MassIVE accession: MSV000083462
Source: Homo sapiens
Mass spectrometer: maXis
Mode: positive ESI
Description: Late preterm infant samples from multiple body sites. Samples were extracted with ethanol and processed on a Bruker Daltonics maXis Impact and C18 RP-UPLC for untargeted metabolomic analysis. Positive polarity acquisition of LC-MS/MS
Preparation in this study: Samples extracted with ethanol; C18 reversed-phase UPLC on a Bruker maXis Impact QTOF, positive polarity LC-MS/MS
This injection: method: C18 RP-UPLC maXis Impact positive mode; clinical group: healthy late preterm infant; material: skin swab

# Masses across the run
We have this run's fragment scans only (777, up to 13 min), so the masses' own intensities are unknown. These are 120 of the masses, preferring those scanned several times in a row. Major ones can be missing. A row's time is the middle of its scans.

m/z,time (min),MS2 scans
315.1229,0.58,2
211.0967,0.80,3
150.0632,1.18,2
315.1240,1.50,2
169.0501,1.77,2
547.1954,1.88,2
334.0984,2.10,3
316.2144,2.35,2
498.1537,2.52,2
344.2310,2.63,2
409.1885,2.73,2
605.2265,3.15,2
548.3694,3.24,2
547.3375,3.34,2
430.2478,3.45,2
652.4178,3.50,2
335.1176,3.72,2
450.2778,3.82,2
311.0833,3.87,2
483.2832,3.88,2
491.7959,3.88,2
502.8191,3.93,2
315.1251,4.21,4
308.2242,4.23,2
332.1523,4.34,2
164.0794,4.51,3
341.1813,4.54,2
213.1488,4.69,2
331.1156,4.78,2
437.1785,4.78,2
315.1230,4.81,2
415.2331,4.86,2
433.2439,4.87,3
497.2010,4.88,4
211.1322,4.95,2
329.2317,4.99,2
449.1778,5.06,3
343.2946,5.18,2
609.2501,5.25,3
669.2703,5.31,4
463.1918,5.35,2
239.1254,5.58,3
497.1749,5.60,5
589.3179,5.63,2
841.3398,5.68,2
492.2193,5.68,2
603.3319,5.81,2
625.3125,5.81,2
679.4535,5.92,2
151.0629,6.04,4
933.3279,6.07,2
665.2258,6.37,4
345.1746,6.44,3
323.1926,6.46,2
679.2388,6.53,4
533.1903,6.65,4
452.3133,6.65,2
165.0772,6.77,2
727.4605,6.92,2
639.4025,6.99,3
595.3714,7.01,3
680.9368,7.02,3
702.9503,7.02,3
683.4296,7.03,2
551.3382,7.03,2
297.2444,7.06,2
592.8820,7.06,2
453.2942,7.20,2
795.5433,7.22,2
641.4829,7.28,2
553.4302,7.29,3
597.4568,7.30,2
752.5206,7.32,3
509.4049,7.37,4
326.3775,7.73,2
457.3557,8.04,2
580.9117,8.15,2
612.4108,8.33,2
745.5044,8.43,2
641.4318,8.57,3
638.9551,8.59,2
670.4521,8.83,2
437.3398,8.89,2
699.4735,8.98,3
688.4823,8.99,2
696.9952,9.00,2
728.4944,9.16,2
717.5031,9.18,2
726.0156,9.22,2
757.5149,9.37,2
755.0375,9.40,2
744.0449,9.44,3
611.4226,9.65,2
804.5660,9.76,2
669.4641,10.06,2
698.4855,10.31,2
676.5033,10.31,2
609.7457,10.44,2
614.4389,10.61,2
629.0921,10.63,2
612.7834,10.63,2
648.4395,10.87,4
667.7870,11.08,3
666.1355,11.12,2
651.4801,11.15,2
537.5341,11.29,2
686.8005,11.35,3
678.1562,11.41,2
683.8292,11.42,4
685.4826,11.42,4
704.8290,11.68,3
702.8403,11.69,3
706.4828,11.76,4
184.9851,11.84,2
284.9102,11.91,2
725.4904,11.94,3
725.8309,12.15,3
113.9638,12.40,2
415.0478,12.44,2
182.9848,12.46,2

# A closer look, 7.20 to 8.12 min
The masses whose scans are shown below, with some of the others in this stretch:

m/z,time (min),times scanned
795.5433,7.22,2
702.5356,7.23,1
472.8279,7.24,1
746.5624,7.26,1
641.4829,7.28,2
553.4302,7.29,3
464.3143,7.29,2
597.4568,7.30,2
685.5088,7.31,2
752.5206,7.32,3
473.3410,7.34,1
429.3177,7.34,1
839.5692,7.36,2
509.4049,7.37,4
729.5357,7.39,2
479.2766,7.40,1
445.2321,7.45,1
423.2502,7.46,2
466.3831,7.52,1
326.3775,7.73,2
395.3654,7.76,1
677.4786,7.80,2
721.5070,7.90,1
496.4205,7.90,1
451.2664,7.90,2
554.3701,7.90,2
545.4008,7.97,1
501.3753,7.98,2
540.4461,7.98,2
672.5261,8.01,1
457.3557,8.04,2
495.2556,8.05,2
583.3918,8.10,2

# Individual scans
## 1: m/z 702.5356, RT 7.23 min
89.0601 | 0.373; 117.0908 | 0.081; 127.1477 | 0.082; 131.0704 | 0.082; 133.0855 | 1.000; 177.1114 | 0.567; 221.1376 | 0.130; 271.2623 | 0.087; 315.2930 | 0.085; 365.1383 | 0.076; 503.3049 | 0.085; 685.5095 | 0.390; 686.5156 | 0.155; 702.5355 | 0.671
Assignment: Tentatively CCCCCCCCCCCCCOCCOCCOCCOCCOCCOCCOCCOCCOCCOCCOCCO or a related isomer (C35H72O12, [M+NH4]+). (p = 0.51). Likely class: Organooxygen compounds.
Peak assignments:
  89.0601 C4H9O2+
  117.0908 C6H13O2+
  127.1477 C9H19+
  131.0704 C6H11O3+
  133.0855 C6H13O3+
  177.1114 C8H17O4+
  221.1376 C10H21O5+
  271.2623 C17H35O2+
  503.3049 C22H47O12+
  685.5095 C35H73O12+
  702.5355 precursor
Structure candidates for C35H72O12 [M+NH4]+, most likely first:
  41% CCCCCCCCCCCCCOCCOCCOCCOCCOCCOCCOCCOCCOCCOCCOCCO
  7% CC(C)CCCCCCCCCCOCCOCCOCCOCCOCCOCCOCCOCCOCCOCCOCCO
  52% none of these

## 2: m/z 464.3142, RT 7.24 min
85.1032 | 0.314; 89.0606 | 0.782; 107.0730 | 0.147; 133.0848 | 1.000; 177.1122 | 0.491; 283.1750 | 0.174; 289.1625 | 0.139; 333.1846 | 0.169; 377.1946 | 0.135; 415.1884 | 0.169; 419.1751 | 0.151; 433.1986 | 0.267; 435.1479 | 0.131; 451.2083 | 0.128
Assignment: Formula candidates: C23H47NO6P+ 0.28. Fragments with one fitting formula: 89.0606 C4H9O2+, 85.1032 C6H13+. Possible markers: 89.0606 (polyethylene glycol unit).

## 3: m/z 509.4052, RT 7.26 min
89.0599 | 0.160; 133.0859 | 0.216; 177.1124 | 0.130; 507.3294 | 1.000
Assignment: Composition C27H57O8+; not identified further. This scan alone may not settle the call. Some main peaks are unassigned, so the spectrum may be mixed.

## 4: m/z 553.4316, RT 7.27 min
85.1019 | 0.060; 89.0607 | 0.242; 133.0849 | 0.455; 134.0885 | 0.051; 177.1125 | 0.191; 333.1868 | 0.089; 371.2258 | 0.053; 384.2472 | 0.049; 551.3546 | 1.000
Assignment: C29H61O9+; most likely C29H60O9 as [M+H]+. No structure assigned.

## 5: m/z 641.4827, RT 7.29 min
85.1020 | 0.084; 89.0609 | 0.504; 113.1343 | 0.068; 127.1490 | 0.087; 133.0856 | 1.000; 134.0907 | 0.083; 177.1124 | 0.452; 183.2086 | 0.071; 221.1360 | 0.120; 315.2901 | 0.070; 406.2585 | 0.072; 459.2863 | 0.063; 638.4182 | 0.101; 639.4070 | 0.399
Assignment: C33H69O11+; most likely C33H68O11 as [M+H]+. No structure assigned. (p = 0.90). Likely class: Organooxygen compounds. This scan alone may not settle the call.
Peak assignments:
  85.1020 C6H13+
  89.0609 C4H9O2+
  113.1343 C8H17+
  127.1490 C9H19+
  133.0856 C6H13O3+
  177.1124 C8H17O4+
  315.2901 C19H39O3+
  459.2863 C20H43O11+
Structure candidates for C33H68O11 [M+H]+, most likely first:
  27% C13-Alcohol-10-ethoxylate, CCCCCCCCCCCCCOCCOCCOCCOCCOCCOCCOCCOCCOCCOCCO
  73% none of these

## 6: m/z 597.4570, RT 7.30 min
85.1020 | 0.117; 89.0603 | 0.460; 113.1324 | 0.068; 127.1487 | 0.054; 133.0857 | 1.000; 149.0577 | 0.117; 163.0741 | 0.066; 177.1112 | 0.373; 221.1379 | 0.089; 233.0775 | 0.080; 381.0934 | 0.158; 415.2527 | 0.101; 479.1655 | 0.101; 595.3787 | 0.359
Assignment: C31H65O10+; most likely C31H64O10 as [M+H]+. No structure assigned. (p = 0.91). Likely class: Organooxygen compounds. This scan alone may not settle the call.
Peak assignments:
  85.1020 C6H13+
  89.0603 C4H9O2+
  113.1324 C8H17+
  127.1487 C9H19+
  133.0857 C6H13O3+
  163.0741 C10H11O2+
  177.1112 C8H17O4+
  221.1379 C10H21O5+
  415.2527 C18H39O10+
Structure candidates for C31H64O10 [M+H]+, most likely first:
  23% CCCCCCCCCCCCCOCCOCCOCCOCCOCCOCCOCCOCCOCCO
  4% CC(C)CCCCCCCCCCOCCOCCOCCOCCOCCOCCOCCOCCOCCO
  3% CCCCCCCCCCC(C)COCCOCCOCCOCCOCCOCCOCCOCCOCCO
  70% none of these

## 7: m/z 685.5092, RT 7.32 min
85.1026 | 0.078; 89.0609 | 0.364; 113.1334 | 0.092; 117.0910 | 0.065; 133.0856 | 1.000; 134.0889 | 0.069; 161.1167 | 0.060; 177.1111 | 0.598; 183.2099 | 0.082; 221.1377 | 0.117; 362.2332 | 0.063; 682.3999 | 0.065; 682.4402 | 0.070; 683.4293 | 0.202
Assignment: Appears at about the same time as scan 1, and the two masses fit one molecule, C35H72O12, as [M+NH4]+ there and [M+H]+ here. So this ion is probably C35H73O12+.
Peak assignments:
  85.1026 C6H13+
  89.0609 C4H9O2+
  113.1334 C8H17+
  117.0910 C6H13O2+
  133.0856 C6H13O3+
  161.1167 C8H17O3+
  177.1111 C8H17O4+
  183.2099 C13H27+
  221.1377 C10H21O5+
Structure candidates for C35H72O12 [M+H]+, most likely first:
  42% CCCCCCCCCCCCCOCCOCCOCCOCCOCCOCCOCCOCCOCCOCCOCCO
  5% CC(C)CCCCCCCCCCOCCOCCOCCOCCOCCOCCOCCOCCOCCOCCOCCO
  53% none of these

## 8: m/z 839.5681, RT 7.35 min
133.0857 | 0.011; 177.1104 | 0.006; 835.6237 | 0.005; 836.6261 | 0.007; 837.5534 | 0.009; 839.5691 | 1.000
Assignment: Best ion formula, uncertain: C41H84NaO15+. This scan alone may not settle the call.

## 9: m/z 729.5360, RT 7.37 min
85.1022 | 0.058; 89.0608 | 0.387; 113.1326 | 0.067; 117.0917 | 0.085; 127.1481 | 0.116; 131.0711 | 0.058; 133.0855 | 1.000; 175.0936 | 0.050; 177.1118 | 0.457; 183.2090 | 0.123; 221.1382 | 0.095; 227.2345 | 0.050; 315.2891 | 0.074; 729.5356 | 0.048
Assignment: Tentatively CCCCCCCCCCCCCOCCOCCOCCOCCOCCOCCOCCOCCOCCOCCOCCOCCO or a related isomer (C37H76O13, [M+H]+). (p = 0.51). Likely class: Organooxygen compounds.
Peak assignments:
  85.1022 C6H13+
  89.0608 C4H9O2+
  113.1326 C8H17+
  117.0917 C6H13O2+
  127.1481 C9H19+
  131.0711 C6H11O3+
  133.0855 C6H13O3+
  177.1118 C8H17O4+
  183.2090 C13H27+
  221.1382 C10H21O5+
  315.2891 C19H39O3+
  729.5356 precursor
Structure candidates for C37H76O13 [M+H]+, most likely first:
  36% CCCCCCCCCCCCCOCCOCCOCCOCCOCCOCCOCCOCCOCCOCCOCCOCCO
  6% CC(C)CCCCCCCCCCOCCOCCOCCOCCOCCOCCOCCOCCOCCOCCOCCOCCO
  5% CCCCCCC(CCCCC)COCCOCCOCCOCCOCCOCCOCCOCCOCCOCCOCCOCCO
  4% CCCCCCCC(CCCCC)OCCOCCOCCOCCOCCOCCOCCOCCOCCOCCOCCOCCO
  49% none of these

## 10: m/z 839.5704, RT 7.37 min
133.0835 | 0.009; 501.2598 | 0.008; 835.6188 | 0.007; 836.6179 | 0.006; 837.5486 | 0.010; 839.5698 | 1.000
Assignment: Best ion formula, uncertain: C41H84NaO15+. This scan alone may not settle the call.

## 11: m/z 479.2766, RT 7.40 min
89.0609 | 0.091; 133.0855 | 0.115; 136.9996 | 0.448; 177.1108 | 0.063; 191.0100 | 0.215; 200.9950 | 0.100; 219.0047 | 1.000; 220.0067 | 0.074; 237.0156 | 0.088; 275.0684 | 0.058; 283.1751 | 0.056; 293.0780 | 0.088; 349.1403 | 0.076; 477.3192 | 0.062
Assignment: Formula candidates: C23H44O8P+ 0.29. Fragments with one fitting formula: 89.0609 C4H9O2+.

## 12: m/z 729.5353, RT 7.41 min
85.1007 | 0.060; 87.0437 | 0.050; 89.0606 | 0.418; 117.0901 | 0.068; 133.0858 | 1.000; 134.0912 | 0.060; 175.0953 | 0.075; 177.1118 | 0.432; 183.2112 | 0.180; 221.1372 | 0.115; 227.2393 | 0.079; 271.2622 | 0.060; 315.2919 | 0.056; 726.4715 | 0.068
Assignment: Tentatively CCCCCCCCCCCCCOCCOCCOCCOCCOCCOCCOCCOCCOCCOCCOCCOCCO or a related isomer (C37H76O13, [M+H]+). (p = 0.50). Likely class: Organooxygen compounds.
Peak assignments:
  85.1007 C6H13+
  87.0437 C4H7O2+
  89.0606 C4H9O2+
  117.0901 C6H13O2+
  133.0858 C6H13O3+
  175.0953 C8H15O4+
  177.1118 C8H17O4+
  183.2112 C13H27+
  221.1372 C10H21O5+
  227.2393 C15H31O+
  271.2622 C17H35O2+
  315.2919 C19H39O3+
Structure candidates for C37H76O13 [M+H]+, most likely first:
  36% CCCCCCCCCCCCCOCCOCCOCCOCCOCCOCCOCCOCCOCCOCCOCCOCCO
  6% CC(C)CCCCCCCCCCOCCOCCOCCOCCOCCOCCOCCOCCOCCOCCOCCOCCO
  5% CCCCCCC(CCCCC)COCCOCCOCCOCCOCCOCCOCCOCCOCCOCCOCCOCCO
  4% CCCCCCCC(CCCCC)OCCOCCOCCOCCOCCOCCOCCOCCOCCOCCOCCOCCO
  49% none of these

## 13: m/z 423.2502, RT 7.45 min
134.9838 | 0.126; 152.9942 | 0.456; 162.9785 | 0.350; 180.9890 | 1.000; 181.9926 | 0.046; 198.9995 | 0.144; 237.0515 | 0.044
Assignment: Tentatively dibutyl 2-dibutoxyphosphorylbutanedioate, CCCCOC(=O)CC(C(=O)OCCCC)P(=O)(OCCCC)OCCCC (C20H39O7P, [M+H]+). This scan alone may not settle the call. (p = 0.57).
Peak assignments:
  134.9838 C3H4O4P+
  152.9942 C3H6O5P+
  162.9785 C4H4O5P+
  180.9890 C4H6O6P+
  198.9995 C4H8O7P+
  237.0515 C8H14O6P+
Structure candidates for C20H39O7P [M+H]+, most likely first:
  57% dibutyl 2-dibutoxyphosphorylbutanedioate, CCCCOC(=O)CC(C(=O)OCCCC)P(=O)(OCCCC)OCCCC
  43% none of these

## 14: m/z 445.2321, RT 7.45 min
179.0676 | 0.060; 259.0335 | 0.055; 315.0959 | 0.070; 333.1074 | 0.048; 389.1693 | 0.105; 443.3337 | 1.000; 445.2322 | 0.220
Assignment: Appears at about the same time as scan 13, and the two masses fit one molecule, C20H39O7P, as [M+H]+ there and [M+Na]+ here. The ion is then C20H39NaO7P+.

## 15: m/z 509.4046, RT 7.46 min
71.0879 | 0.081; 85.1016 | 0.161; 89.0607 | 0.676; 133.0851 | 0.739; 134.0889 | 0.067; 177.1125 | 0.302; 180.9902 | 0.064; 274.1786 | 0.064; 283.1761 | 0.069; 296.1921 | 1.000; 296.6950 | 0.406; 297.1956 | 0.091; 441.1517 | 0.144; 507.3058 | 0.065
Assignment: C27H57O8+; most likely C27H56O8 as [M+H]+. No structure assigned. (p = 0.91). Likely class: Organooxygen compounds.
Peak assignments:
  85.1016 C6H13+
  283.1761 C12H27O7+
Structure candidates for C27H56O8 [M+H]+, most likely first:
  14% CCCCCCCCCCCCCOCCOCCOCCOCCOCCOCCOCCO
  8% CC(C)CCCCCCCCCCOCCOCCOCCOCCOCCOCCOCCO
  78% none of these

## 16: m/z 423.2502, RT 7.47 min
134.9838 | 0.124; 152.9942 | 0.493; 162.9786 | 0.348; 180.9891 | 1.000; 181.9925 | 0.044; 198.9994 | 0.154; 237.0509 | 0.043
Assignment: Tentatively dibutyl 2-dibutoxyphosphorylbutanedioate, CCCCOC(=O)CC(C(=O)OCCCC)P(=O)(OCCCC)OCCCC (C20H39O7P, [M+H]+). This scan alone may not settle the call. (p = 0.57).
Peak assignments:
  134.9838 C3H4O4P+
  152.9942 C3H6O5P+
  162.9786 C4H4O5P+
  180.9891 C4H6O6P+
  198.9994 C4H8O7P+
  237.0509 C8H14O6P+
Structure candidates for C20H39O7P [M+H]+, most likely first:
  57% dibutyl 2-dibutoxyphosphorylbutanedioate, CCCCOC(=O)CC(C(=O)OCCCC)P(=O)(OCCCC)OCCCC
  43% none of these

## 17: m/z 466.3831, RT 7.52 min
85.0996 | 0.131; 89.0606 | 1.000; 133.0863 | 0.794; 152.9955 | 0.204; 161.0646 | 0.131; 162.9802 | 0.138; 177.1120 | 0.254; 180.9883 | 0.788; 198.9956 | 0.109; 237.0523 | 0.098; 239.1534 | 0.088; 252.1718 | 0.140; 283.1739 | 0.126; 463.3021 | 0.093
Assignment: Fragments with one fitting formula: 89.0606 C4H9O2+, 85.0996 C6H13+. Possible markers: 89.0606 (polyethylene glycol unit).

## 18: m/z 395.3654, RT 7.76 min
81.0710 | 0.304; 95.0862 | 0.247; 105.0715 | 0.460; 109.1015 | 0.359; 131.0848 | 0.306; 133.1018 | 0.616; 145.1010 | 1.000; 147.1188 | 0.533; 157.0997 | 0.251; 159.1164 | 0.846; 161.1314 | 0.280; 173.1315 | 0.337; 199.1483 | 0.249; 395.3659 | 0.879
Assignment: Best ion formula, uncertain: C29H47+. (p = 0.88). Likely class: Steroids and steroid derivatives.
Peak assignments:
  81.0710 C6H9+
  95.0862 C7H11+
  105.0715 C8H9+
  109.1015 C8H13+
  131.0848 C10H11+
  133.1018 C10H13+
  145.1010 C11H13+
  147.1188 C11H15+
  157.0997 C12H13+
  159.1164 C12H15+
  161.1314 C12H17+
  173.1315 C13H17+
  199.1483 C15H19+
  395.3659 precursor
Structure candidates, most likely first:
  19% Ikshusterol, CCC(CCC(C)C1CCC2C3C(O)C=C4CC(O)CCC4(C)C3CCC12C)C(C)C as [M+H-2H2O]+
  4% Stigmast-4-ene-3,6-diol, CCC(CCC(C)C1CCC2C3CC(O)C4=CC(O)CCC4(C)C3CCC12C)C(C)C as [M+H-2H2O]+
  4% CCC(CCC(C)C1CCC2C3C=CC4=CC=CCC4(C)C3CCC12C)C(C)C as [M+H]+
  73% none of these

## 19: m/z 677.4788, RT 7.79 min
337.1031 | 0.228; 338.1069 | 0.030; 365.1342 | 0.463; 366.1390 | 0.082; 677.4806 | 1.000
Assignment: Best ion formula, uncertain: C34H70NaO11+. This ion alone may not settle the call.

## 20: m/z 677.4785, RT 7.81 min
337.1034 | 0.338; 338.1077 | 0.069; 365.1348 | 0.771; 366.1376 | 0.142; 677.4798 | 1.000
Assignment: Best ion formula, uncertain: C34H70NaO11+. This ion alone may not settle the call.

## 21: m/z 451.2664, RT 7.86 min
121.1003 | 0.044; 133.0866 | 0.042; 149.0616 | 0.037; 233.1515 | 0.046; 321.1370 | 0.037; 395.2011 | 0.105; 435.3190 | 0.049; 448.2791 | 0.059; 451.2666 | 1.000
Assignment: C23H40NaO7+; most likely C23H40O7 as [M+Na]+. No structure assigned. This ion alone may not settle the call. (p = 0.77).
Peak assignments:
  133.0866 C6H13O3+
  149.0616 C9H9O2+
  395.2011 C19H32NaO7+
  451.2666 precursor

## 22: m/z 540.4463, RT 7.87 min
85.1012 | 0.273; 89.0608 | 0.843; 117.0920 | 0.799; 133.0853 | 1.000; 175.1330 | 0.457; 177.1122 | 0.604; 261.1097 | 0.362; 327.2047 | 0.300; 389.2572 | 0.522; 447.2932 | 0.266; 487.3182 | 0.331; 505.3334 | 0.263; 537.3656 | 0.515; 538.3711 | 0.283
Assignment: Tentatively CCCCCCCCCCCCCCOCCOCCOCCOCCOCCOCCOCCO or a related isomer (C28H58O8, [M+NH4]+). (p = 0.66).
Peak assignments:
  85.1012 C6H13+
  117.0920 C6H13O2+
  175.1330 C9H19O3+
  327.2047 C14H31O8+

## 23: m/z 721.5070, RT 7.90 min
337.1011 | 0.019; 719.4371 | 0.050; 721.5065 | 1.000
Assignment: Best ion formula, uncertain: C36H74NaO12+. This ion alone may not settle the call.

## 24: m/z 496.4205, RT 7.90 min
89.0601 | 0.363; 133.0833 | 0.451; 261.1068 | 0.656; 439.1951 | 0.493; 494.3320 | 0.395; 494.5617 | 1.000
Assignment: Best ion formula, uncertain: C26H58NO7+. This scan alone may not settle the call. Some main peaks are unassigned, so the spectrum may be mixed.

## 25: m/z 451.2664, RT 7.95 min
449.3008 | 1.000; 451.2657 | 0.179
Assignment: Best ion formula, uncertain: C23H40NaO7+. This ion alone may not settle the call. Some main peaks are unassigned, so the spectrum may be mixed.

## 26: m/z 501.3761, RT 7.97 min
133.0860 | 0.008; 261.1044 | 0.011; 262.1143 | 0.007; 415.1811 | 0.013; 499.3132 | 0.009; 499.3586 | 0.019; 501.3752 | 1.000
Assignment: Best ion formula, uncertain: C26H54NaO7+. This ion alone may not settle the call.

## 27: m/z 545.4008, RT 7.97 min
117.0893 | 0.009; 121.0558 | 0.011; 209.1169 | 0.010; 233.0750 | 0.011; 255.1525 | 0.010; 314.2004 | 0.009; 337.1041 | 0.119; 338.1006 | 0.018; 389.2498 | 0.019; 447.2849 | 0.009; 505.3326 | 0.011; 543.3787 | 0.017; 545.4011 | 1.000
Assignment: Appears at about the same time as scan 22, and the two masses fit one molecule, C28H58O8, as [M+NH4]+ there and [M+Na]+ here. That would make the ion C28H58NaO8+.

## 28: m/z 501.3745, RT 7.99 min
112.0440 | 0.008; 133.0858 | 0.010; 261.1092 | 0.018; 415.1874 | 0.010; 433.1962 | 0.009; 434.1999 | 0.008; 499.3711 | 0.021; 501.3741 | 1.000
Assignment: Best ion formula, uncertain: C26H54NaO7+. This ion alone may not settle the call.

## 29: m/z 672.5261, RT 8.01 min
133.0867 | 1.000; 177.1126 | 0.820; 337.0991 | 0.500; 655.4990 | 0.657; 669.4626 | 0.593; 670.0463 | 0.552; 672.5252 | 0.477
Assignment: Best ion formula, uncertain: C34H74NO11+. (p = 0.64).
Peak assignments:
  133.0867 C6H13O3+
  177.1126 C8H17O4+
  655.4990 C34H71O11+
  672.5252 precursor
Structure candidates for C34H70O11 [M+NH4]+, most likely first:
  29% CCCCCCCCCCCCCCOCCOCCOCCOCCOCCOCCOCCOCCOCCOCCO
  3% CCCCCCCCOCCOCCOCCOCCOCCOCCOCCOCCOCCOCCOCCCCCC
  68% none of these

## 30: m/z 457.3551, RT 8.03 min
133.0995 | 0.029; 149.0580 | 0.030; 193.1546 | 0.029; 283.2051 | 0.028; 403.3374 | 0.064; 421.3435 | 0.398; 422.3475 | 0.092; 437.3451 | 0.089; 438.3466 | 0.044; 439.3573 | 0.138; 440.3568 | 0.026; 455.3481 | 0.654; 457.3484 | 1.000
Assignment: Best ion formula, uncertain: C30H47O3+. What was isolated is the M+2 isotope of that ion. (p = 0.77)

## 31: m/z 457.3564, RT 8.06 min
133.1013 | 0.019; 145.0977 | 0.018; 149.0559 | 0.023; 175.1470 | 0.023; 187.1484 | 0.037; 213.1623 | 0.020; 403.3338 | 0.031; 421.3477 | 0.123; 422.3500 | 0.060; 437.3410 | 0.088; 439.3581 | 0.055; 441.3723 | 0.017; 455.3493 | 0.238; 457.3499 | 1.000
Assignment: Best ion formula, uncertain: C30H47O3+. What was isolated is the M+2 isotope of that ion. (p = 0.53)

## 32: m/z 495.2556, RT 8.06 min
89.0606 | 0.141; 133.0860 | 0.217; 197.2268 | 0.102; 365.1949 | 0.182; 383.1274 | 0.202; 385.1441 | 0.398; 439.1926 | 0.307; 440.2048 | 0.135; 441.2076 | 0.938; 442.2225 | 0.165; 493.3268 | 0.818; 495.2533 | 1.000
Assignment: Losses from the precursor: C4H8 to 439.1926. Fragments with one fitting formula: 89.0606 C4H9O2+. Possible markers: 89.0606 (polyethylene glycol unit).

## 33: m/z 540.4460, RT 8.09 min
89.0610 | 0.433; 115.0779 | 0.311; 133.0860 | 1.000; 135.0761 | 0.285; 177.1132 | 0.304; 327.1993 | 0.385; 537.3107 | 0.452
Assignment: C28H62NO8+; most likely C28H58O8 as [M+NH4]+. No structure assigned. (p = 0.83).
Peak assignments:
  327.1993 C14H31O8+
Structure candidates for C28H58O8 [M+NH4]+, most likely first:
  36% CCCCCCCCCCCCCCOCCOCCOCCOCCOCCOCCOCCO
  5% CCCCCCCCCCCCC(C)OCCOCCOCCOCCOCCOCCOCCO (in silico)
  59% none of these

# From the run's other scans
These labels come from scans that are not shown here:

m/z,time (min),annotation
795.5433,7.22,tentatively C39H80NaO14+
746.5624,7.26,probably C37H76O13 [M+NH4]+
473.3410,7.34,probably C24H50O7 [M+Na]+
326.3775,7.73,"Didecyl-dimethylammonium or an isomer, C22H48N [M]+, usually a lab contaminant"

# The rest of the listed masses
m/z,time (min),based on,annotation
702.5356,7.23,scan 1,"tentatively CCCCCCCCCCCCCOCCOCCOCCOCCOCCOCCOCCOCCOCCOCCOCCO or an isomer, C35H72O12 [M+NH4]+, usually a lab contaminant"
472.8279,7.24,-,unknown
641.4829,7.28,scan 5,"probably C33H68O11 [M+H]+, in a PEG-type series, so probably a contaminant"
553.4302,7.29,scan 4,"probably C29H60O9 [M+H]+, in a PEG-type series, so probably a contaminant"
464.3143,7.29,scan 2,unknown
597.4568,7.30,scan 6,"probably C31H64O10 [M+H]+, in a PEG-type series, so probably a contaminant"
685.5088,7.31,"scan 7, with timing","probably [M+H]+ of the molecule that gives 702.5356 (C35H72O12), usually a lab contaminant"
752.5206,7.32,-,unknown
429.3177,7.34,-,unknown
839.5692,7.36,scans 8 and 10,tentatively C41H84NaO15+
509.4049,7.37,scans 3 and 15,"probably C27H56O8 [M+H]+, in a PEG-type series, so probably a contaminant"
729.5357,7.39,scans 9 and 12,"tentatively CCCCCCCCCCCCCOCCOCCOCCOCCOCCOCCOCCOCCOCCOCCOCCOCCO or an isomer, C37H76O13 [M+H]+, usually a lab contaminant"
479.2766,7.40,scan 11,unknown
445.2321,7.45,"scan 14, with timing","probably [M+Na]+ of the molecule that gives 423.2502 (tentatively dibutyl 2-dibutoxyphosphorylbutanedioate), usually a lab contaminant"
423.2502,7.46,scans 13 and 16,"tentatively dibutyl 2-dibutoxyphosphorylbutanedioate, C20H39O7P [M+H]+, usually a lab contaminant"
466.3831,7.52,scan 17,unknown
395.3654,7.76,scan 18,tentatively C29H47+
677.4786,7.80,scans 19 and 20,tentatively C34H70NaO11+
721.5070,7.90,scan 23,tentatively C36H74NaO12+
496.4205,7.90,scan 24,tentatively C26H58NO7+ (the spectrum may be mixed)
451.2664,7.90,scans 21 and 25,probably C23H40O7 [M+Na]+
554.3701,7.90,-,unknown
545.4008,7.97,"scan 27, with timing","probably [M+Na]+ of the molecule that gives 540.4461 (tentatively CCCCCCCCCCCCCCOCCOCCOCCOCCOCCOCCOCCO or an isomer), usually a lab contaminant"
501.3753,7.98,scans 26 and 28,tentatively C26H54NaO7+
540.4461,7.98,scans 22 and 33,"tentatively CCCCCCCCCCCCCCOCCOCCOCCOCCOCCOCCOCCO or an isomer, C28H58O8 [M+NH4]+, usually a lab contaminant"
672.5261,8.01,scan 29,tentatively C34H74NO11+
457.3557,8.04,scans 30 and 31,perhaps an isotope peak of C30H47O3+
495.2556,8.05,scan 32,unknown
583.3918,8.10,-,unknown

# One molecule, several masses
- At 7.23 min, 2 masses probably come from one molecule, tentatively CCCCCCCCCCCCCOCCOCCOCCOCCOCCOCCOCCOCCOCCOCCOCCO or an isomer (C35H72O12), usually a lab contaminant: 702.5356 [M+NH4]+ and 685.5088 [M+H]+.
- At 7.46 min, 2 masses probably come from one molecule, tentatively dibutyl 2-dibutoxyphosphorylbutanedioate (C20H39O7P), usually a lab contaminant: 423.2502 [M+H]+ and 445.2321 [M+Na]+.
- At 7.98 min, 2 masses probably come from one molecule, tentatively CCCCCCCCCCCCCCOCCOCCOCCOCCOCCOCCOCCO or an isomer (C28H58O8), usually a lab contaminant: 540.4461 [M+NH4]+ and 545.4008 [M+Na]+.